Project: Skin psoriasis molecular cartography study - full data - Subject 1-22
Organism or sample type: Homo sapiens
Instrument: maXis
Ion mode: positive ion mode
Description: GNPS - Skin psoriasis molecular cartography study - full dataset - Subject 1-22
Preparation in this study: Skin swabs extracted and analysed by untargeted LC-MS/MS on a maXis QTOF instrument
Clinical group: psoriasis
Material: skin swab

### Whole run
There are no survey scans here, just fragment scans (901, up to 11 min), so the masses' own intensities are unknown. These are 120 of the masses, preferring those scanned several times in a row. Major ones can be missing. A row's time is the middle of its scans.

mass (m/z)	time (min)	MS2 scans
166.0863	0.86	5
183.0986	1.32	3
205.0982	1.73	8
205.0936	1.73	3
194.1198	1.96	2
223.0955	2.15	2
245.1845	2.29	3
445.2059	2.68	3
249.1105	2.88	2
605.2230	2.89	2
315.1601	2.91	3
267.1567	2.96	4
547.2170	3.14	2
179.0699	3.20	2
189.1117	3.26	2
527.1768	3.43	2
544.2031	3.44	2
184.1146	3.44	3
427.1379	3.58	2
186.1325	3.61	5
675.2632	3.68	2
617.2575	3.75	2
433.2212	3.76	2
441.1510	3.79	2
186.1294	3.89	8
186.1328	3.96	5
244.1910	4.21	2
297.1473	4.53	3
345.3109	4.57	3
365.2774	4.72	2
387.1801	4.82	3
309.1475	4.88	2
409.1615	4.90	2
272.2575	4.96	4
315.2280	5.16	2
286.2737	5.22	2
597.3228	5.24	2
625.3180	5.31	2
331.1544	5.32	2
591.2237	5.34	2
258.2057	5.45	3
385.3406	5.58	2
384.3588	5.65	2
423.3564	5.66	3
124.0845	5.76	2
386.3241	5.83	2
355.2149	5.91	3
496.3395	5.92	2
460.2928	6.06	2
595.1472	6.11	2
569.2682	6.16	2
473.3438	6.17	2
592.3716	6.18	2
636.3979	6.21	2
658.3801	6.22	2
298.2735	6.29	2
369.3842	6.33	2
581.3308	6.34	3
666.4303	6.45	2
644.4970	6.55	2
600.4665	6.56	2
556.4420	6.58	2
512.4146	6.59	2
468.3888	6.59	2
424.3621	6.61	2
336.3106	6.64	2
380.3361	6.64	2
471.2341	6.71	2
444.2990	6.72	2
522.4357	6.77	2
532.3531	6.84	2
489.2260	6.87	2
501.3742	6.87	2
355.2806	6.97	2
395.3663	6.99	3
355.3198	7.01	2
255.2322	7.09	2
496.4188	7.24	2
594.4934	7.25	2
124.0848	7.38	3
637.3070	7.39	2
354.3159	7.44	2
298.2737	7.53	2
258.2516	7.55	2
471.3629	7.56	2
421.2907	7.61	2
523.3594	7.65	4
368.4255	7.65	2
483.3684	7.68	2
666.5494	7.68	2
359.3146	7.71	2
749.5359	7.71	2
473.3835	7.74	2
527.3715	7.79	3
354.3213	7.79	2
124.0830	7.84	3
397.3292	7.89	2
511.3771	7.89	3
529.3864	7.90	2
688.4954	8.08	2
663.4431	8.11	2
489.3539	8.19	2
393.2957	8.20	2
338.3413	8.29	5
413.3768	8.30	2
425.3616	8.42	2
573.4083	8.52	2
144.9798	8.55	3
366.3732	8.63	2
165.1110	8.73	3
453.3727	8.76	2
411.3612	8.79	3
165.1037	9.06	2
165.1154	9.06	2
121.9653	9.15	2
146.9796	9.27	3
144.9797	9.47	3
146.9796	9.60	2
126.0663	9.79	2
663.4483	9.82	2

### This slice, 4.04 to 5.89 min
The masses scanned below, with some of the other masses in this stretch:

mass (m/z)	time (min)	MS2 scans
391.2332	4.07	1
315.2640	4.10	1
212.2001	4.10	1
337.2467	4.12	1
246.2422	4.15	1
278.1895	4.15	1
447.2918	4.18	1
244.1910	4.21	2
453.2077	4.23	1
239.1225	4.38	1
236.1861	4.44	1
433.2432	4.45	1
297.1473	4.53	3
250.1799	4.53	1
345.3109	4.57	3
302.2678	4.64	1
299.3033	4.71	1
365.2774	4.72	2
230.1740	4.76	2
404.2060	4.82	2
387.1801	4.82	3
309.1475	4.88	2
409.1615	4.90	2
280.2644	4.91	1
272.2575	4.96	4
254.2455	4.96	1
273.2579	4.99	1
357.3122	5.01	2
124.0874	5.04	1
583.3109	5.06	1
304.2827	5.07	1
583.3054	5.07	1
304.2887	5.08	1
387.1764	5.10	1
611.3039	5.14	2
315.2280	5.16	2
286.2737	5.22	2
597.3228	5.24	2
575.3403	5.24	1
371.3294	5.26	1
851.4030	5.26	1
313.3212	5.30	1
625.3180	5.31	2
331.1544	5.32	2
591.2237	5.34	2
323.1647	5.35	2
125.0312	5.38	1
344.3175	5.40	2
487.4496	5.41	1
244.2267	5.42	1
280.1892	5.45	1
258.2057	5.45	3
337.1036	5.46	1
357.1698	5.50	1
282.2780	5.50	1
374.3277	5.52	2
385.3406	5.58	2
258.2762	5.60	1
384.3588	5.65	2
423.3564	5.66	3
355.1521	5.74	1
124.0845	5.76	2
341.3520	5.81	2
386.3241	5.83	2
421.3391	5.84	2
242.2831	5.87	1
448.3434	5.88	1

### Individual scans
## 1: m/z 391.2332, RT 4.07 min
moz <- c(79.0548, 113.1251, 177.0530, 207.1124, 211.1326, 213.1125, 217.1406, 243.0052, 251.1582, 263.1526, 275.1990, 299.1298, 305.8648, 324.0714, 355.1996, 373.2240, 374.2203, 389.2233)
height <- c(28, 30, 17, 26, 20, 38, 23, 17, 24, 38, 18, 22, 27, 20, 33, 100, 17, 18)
Ion formula C19H35O8+; adduct and structure open. A better scan would help confirm this. Some main peaks are unassigned, so the spectrum may be mixed.

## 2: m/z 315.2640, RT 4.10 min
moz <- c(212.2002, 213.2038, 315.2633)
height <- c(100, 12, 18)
Tentatively 2-[3-(decanoylamino)propyl-dimethylazaniumyl]acetate, CCCCCCCCCC(=O)NCCC[N+](C)(C)CC(=O)[O-] (C17H34N2O3, [M+H]+). Confidence 0.54.
Structure candidates for C17H34N2O3 [M+H]+, most likely first:
0.54 2-[3-(decanoylamino)propyl-dimethylazaniumyl]acetate, CCCCCCCCCC(=O)NCCC[N+](C)(C)CC(=O)[O-]
0.46 something else

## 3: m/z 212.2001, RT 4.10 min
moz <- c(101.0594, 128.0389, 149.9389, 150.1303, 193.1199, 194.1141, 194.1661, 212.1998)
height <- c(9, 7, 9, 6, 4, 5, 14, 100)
Ion formula probably C13H26NO+.

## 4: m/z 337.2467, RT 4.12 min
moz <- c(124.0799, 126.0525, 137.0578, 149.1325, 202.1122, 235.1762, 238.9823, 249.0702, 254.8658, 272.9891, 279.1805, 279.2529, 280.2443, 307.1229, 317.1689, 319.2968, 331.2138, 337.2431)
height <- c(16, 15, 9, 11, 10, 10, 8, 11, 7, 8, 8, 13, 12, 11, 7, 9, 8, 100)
Appears at about the same time as scan 2, and the two masses fit one molecule, C17H34N2O3, as [M+H]+ there and [M+Na]+ here. So this ion is probably C17H34N2NaO3+.

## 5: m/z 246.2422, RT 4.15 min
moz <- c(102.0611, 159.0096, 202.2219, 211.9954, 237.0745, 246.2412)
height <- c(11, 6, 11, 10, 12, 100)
Ion formula probably C14H32NO2+.

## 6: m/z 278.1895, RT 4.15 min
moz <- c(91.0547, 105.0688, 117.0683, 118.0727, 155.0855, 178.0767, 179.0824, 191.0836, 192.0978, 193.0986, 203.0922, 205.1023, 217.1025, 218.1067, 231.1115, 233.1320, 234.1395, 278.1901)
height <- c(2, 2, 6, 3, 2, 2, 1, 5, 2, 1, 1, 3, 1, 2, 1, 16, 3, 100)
Ion formula C20H24N+; adduct and structure open. A better scan would help confirm this. Confidence 0.98.

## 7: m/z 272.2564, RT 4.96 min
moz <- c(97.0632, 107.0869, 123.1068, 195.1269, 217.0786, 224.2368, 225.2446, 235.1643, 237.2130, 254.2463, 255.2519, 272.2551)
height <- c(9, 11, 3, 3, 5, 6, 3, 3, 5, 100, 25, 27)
Ion formula C16H34NO2+; adduct and structure open. A better scan would help confirm this. Confidence 0.92.
Structure candidates for C16H33NO2 [M+H]+, most likely first:
0.16 3-dehydrohexadecasphinganine, CCCCCCCCCCCCCC(=O)C(N)CO
0.07 N-decyl-5-hydroxyhexanamide, CCCCCCCCCCNC(=O)CCCC(C)O
0.77 something else

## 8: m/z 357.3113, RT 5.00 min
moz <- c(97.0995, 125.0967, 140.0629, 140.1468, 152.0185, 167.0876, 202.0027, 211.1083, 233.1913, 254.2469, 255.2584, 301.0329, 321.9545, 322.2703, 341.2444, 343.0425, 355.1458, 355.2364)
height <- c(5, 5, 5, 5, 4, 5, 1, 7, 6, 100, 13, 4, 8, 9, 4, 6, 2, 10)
Ion formula probably C20H41N2O3+. Confidence 0.79.
Structure candidates for C20H40N2O3 [M+H]+, most likely first:
0.17 carboxymethyl-dimethyl-[3-(tridecanoylamino)propyl]azanium, CCCCCCCCCCCCC(=O)NCCC[N+](C)(C)CC(=O)[O-]
0.83 something else

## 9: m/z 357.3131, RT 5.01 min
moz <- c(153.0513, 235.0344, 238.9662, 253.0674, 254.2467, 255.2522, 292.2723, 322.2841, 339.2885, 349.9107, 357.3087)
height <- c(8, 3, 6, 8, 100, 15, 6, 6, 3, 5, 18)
Ion formula probably C20H41N2O3+. A better scan would help confirm this. Confidence 0.77.
Structure candidates for C20H40N2O3 [M+H]+, most likely first:
0.13 carboxymethyl-dimethyl-[3-(tridecanoylamino)propyl]azanium, CCCCCCCCCCCCC(=O)NCCC[N+](C)(C)CC(=O)[O-]
0.87 something else

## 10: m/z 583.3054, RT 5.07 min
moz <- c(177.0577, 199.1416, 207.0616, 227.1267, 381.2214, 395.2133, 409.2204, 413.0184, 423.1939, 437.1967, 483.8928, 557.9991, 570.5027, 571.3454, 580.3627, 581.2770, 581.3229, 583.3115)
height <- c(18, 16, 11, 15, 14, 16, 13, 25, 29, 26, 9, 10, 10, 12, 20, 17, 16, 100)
Ion formula probably C28H48NaO11+. Another ion of the same compound would help confirm this.

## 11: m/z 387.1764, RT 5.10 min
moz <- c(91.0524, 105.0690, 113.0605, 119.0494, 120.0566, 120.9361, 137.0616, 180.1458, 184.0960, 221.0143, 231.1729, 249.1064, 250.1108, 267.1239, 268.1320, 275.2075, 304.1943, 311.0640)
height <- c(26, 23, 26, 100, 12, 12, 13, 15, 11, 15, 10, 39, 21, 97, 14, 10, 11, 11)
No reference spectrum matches. No formula scored well. Losses from the precursor: C8H13NO5 to 184.0960. Fragments with one fitting formula: 113.0605 C6H9O2+.

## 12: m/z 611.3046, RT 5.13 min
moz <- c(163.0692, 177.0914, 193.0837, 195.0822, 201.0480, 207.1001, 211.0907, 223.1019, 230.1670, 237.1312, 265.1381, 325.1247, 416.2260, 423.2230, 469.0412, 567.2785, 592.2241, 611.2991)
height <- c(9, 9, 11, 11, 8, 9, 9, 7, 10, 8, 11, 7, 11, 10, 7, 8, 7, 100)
Ion formula probably C29H48NaO12+. A better scan would help confirm this.

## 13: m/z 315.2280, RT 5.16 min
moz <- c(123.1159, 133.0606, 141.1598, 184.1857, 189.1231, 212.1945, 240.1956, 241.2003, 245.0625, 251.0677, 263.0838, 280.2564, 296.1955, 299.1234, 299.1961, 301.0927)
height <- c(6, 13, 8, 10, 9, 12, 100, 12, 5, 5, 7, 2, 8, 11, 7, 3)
C16H31N2O4+; most likely C16H30N2O4 as [M+H]+. No structure assigned. Confidence 0.72.
Structure candidates for C16H30N2O4 [M+H]+, most likely first:
0.17 2-[[2-(dodecanoylamino)acetyl]amino]acetic acid, CCCCCCCCCCCC(=O)NCC(=O)NCC(=O)O
0.83 something else

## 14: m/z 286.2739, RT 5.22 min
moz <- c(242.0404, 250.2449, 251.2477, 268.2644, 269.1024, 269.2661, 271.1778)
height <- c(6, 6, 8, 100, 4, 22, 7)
Ion formula C17H36NO2+; adduct and structure open. A better scan would help confirm this. Confidence 0.98.
Structure candidates for C17H35NO2 [M+H]+, most likely first:
0.10 3-hydroxy-N-methylhexadecanamide, CCCCCCCCCCCCCC(O)CC(=O)NC
0.90 something else

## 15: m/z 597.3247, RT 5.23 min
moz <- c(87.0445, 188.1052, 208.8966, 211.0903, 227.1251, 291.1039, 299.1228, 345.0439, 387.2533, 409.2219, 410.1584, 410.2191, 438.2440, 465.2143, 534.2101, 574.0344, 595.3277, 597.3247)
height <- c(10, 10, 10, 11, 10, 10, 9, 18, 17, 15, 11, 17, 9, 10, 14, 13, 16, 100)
Ion formula probably C29H50NaO11+. A better scan would help confirm this.

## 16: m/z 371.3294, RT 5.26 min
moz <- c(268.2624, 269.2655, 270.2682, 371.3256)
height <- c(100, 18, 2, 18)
Ion formula probably C21H43N2O3+. Confidence 0.77.

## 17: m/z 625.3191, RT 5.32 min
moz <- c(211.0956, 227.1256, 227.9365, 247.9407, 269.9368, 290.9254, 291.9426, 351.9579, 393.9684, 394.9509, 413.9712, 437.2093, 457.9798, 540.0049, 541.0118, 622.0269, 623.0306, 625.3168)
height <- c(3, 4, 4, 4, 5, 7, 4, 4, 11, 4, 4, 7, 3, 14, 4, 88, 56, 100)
Ion formula probably C30H50NaO12+. A better scan would help confirm this. Some main peaks are unassigned, so the spectrum may be mixed.

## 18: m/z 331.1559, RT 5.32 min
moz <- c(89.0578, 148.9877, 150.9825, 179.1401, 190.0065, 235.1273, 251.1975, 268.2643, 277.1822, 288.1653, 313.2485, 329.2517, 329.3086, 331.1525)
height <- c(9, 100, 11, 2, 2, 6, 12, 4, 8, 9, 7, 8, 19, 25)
Ion formula probably C14H28NaO5S+. Another ion of the same compound would help confirm this. Confidence 0.65.

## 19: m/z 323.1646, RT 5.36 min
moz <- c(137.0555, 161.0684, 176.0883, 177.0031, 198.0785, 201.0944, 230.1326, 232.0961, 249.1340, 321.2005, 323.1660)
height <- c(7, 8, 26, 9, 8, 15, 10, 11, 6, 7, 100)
Ion formula C21H23O3+; adduct and structure open. A better scan would help confirm this.

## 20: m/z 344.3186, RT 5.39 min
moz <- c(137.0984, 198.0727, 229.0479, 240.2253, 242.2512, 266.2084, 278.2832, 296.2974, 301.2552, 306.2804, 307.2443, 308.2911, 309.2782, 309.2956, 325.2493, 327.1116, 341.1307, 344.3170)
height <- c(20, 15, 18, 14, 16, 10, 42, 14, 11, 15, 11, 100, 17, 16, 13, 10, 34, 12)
Ion formula C20H42NO3+; adduct and structure open. A better scan would help confirm this. Some main peaks are unassigned, so the spectrum may be mixed.

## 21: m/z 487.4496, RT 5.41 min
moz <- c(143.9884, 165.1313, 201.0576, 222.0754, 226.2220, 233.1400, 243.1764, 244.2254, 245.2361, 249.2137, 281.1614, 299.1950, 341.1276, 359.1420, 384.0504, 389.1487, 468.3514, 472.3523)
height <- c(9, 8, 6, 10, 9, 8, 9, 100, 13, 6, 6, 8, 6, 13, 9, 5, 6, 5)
Ion formula probably C28H59N2O4+. A better scan would help confirm this. Confidence 0.76.

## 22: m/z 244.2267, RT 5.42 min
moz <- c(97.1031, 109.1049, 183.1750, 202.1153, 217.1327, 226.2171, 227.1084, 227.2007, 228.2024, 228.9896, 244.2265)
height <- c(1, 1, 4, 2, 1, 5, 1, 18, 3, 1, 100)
Assigned product ions: 227.2007 C14H27O2+, 226.2171 C14H28NO+, 183.1750 C12H23O+. [M+H]+ of C14H29NO2; a weak lead is N-lauroylethanolamine, CCCCCCCCCCCC(=O)NCCO or something close to it. Confidence 0.55.

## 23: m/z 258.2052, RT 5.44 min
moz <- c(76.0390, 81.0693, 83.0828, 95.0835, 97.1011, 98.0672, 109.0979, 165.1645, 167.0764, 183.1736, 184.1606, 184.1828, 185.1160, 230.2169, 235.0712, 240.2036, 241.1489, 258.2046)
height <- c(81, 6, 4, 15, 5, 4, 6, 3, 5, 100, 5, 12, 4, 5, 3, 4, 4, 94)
Likely N-Lauroylglycine, CCCCCCCCCCCC(=O)NCC(=O)O or a close isomer (C14H27NO3, [M+H]+). Confidence 0.89.

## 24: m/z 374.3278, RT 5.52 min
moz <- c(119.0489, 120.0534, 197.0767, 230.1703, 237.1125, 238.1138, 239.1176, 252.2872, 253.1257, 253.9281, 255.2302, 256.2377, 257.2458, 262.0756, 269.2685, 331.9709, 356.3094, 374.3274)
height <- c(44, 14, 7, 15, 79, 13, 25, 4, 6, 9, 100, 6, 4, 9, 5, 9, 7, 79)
Ion formula probably C21H44NO4+. A better scan would help confirm this.

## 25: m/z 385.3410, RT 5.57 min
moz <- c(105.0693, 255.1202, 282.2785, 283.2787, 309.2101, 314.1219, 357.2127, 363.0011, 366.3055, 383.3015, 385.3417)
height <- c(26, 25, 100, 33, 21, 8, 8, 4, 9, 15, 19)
Fragments: 282.2785 C18H36NO+, 105.0693 C8H9+. Ion formula probably C22H45N2O3+. Confidence 0.63.
Structure candidates for C22H44N2O3 [M+H]+, most likely first:
0.11 2-[dimethyl-[3-(pentadecanoylamino)propyl]azaniumyl]acetate, CCCCCCCCCCCCCCC(=O)NCCC[N+](C)(C)CC(=O)[O-]
0.89 something else

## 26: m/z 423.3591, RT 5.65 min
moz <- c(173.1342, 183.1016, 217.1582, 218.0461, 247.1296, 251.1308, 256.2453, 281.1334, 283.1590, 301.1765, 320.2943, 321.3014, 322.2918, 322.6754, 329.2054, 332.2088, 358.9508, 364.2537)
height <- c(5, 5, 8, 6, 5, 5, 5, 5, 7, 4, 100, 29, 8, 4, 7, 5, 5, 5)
Ion formula probably C25H47N2O3+. Confidence 0.63.
Structure candidates, most likely first:
0.38 CCCCCCC(O)CC=CCCCCCCCC(=O)NCCC[N+](C)(C)CC(=O)[O-] as [M+H-H2O]+
0.13 CCCCCC=CCC=CCCCCCCCC(=O)NCCC[N+](C)(C)CC(=O)[O-] as [M+H]+
0.49 something else

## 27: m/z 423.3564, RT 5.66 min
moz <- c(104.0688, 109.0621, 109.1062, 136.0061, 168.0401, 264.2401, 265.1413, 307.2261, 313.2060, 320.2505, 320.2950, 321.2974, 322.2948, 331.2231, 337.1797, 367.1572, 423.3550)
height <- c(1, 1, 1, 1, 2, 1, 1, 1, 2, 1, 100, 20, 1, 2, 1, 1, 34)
Ion formula probably C25H47N2O3+. A better scan would help confirm this. Confidence 0.72.
Structure candidates for C25H46N2O3 [M+H]+, most likely first:
0.28 CCCCCC=CCC=CCCCCCCCC(=O)NCCC[N+](C)(C)CC(=O)[O-]
0.72 something else

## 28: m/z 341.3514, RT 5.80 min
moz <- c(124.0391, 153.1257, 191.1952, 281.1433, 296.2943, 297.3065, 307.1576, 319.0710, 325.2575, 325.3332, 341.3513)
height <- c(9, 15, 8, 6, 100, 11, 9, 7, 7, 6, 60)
C21H45N2O+; most likely C21H44N2O as [M+H]+. No structure assigned. A better scan would help confirm this. Confidence 0.93.
Structure candidates for C21H44N2O [M+H]+, most likely first:
0.43 N-[3-(dimethylamino)propyl]hexadecanamide, CCCCCCCCCCCCCCCC(=O)NCCCN(C)C
0.03 N-[2-(dimethylamino)ethyl]heptadecanamide, CCCCCCCCCCCCCCCCC(=O)NCCN(C)C
0.54 something else

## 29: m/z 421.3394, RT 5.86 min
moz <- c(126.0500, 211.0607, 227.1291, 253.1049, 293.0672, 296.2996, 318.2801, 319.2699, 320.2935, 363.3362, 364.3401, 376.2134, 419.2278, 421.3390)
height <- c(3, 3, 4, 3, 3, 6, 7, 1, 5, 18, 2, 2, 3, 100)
Fragments: 319.2699 C18H36N2NaO+, 318.2801 C21H36NO+. Ion formula probably C23H46N2NaO3+. Confidence 0.65.
Structure candidates for C23H46N2O3 [M+Na]+, most likely first:
0.38 pendecamaine, CCCCCCCCCCCCCCCC(=O)NCCC[N+](C)(C)CC(=O)[O-]
0.62 something else

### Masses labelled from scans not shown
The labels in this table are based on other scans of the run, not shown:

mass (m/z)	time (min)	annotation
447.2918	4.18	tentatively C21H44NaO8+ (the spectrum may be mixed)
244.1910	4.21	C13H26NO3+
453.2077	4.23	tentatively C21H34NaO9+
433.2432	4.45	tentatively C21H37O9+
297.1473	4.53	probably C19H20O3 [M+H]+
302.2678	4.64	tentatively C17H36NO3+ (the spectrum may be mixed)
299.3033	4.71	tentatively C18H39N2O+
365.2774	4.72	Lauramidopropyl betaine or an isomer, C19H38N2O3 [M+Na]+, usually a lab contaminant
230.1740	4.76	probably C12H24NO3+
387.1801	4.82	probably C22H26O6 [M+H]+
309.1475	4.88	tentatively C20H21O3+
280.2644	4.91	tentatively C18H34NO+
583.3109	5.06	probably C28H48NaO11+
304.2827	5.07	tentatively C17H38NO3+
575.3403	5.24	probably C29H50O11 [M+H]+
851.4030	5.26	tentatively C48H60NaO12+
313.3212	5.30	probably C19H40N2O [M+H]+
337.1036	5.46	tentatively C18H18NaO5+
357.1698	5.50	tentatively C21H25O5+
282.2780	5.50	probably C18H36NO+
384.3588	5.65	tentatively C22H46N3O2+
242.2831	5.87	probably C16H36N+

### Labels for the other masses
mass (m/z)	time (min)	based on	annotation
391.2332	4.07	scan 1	probably C19H35O8+ (the spectrum may be mixed)
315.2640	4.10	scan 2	tentatively 2-[3-(decanoylamino)propyl-dimethylazaniumyl]acetate, C17H34N2O3 [M+H]+, usually a lab contaminant
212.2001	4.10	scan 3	tentatively C13H26NO+
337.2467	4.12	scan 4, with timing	probably [M+Na]+ of the molecule that gives 315.2640 (C17H34N2O3), usually a lab contaminant
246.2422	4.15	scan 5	tentatively C14H32NO2+
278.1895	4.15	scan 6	probably C20H24N+
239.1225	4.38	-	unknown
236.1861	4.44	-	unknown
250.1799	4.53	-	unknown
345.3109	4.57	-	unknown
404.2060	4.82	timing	probably [M+NH4]+ of the molecule that gives 387.1801 (C22H26O6)
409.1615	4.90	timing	probably [M+Na]+ of the molecule that gives 387.1801 (C22H26O6)
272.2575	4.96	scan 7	probably C16H34NO2+
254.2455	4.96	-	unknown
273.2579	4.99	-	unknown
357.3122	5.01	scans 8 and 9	tentatively C20H41N2O3+
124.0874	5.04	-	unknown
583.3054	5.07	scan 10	tentatively C28H48NaO11+
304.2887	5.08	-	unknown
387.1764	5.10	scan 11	unknown
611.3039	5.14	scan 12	tentatively C29H48NaO12+
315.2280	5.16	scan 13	probably C16H30N2O4 [M+H]+
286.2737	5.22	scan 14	probably C17H36NO2+
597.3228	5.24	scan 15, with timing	probably [M+Na]+ of the molecule that gives 575.3403 (C29H50O11)
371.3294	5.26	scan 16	tentatively C21H43N2O3+
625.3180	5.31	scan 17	tentatively C30H50NaO12+ (the spectrum may be mixed)
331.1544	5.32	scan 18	tentatively C14H28NaO5S+
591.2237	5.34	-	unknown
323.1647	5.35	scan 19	probably C21H23O3+
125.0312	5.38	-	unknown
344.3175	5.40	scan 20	probably C20H42NO3+ (the spectrum may be mixed)
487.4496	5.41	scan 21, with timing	probably [2M+H]+ of the molecule that gives 244.2267 (tentatively N-lauroylethanolamine or an isomer)
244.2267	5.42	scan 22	tentatively N-lauroylethanolamine or an isomer, C14H29NO2 [M+H]+
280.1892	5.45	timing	probably [M+Na]+ of the molecule that gives 258.2057 (likely N-Lauroylglycine or an isomer)
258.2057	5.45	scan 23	likely N-Lauroylglycine or an isomer, C14H27NO3 [M+H]+
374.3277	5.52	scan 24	tentatively C21H44NO4+
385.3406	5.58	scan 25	tentatively C22H45N2O3+
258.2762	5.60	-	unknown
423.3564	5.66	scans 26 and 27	tentatively C25H47N2O3+
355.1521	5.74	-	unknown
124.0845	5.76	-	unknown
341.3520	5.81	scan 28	probably C21H44N2O [M+H]+
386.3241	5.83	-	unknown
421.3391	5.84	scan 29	tentatively C23H46N2NaO3+
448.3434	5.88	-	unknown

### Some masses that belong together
- At 4.10 min, 2 masses probably come from one molecule, tentatively 2-[3-(decanoylamino)propyl-dimethylazaniumyl]acetate (C17H34N2O3), usually a lab contaminant: 315.2640 [M+H]+ and 337.2467 [M+Na]+.
- At 4.82 min, 3 masses probably come from one molecule, C22H26O6: 387.1801 [M+H]+, 409.1615 [M+Na]+ and 404.2060 [M+NH4]+.
- At 5.24 min, 2 masses probably come from one molecule, C29H50O11: 575.3403 [M+H]+ and 597.3228 [M+Na]+.
- At 5.42 min, 2 masses probably come from one molecule, tentatively N-lauroylethanolamine or an isomer (C14H29NO2): 244.2267 [M+H]+ and 487.4496 [2M+H]+.
- At 5.45 min, 2 masses probably come from one molecule, likely N-Lauroylglycine or an isomer (C14H27NO3): 258.2057 [M+H]+ and 280.1892 [M+Na]+.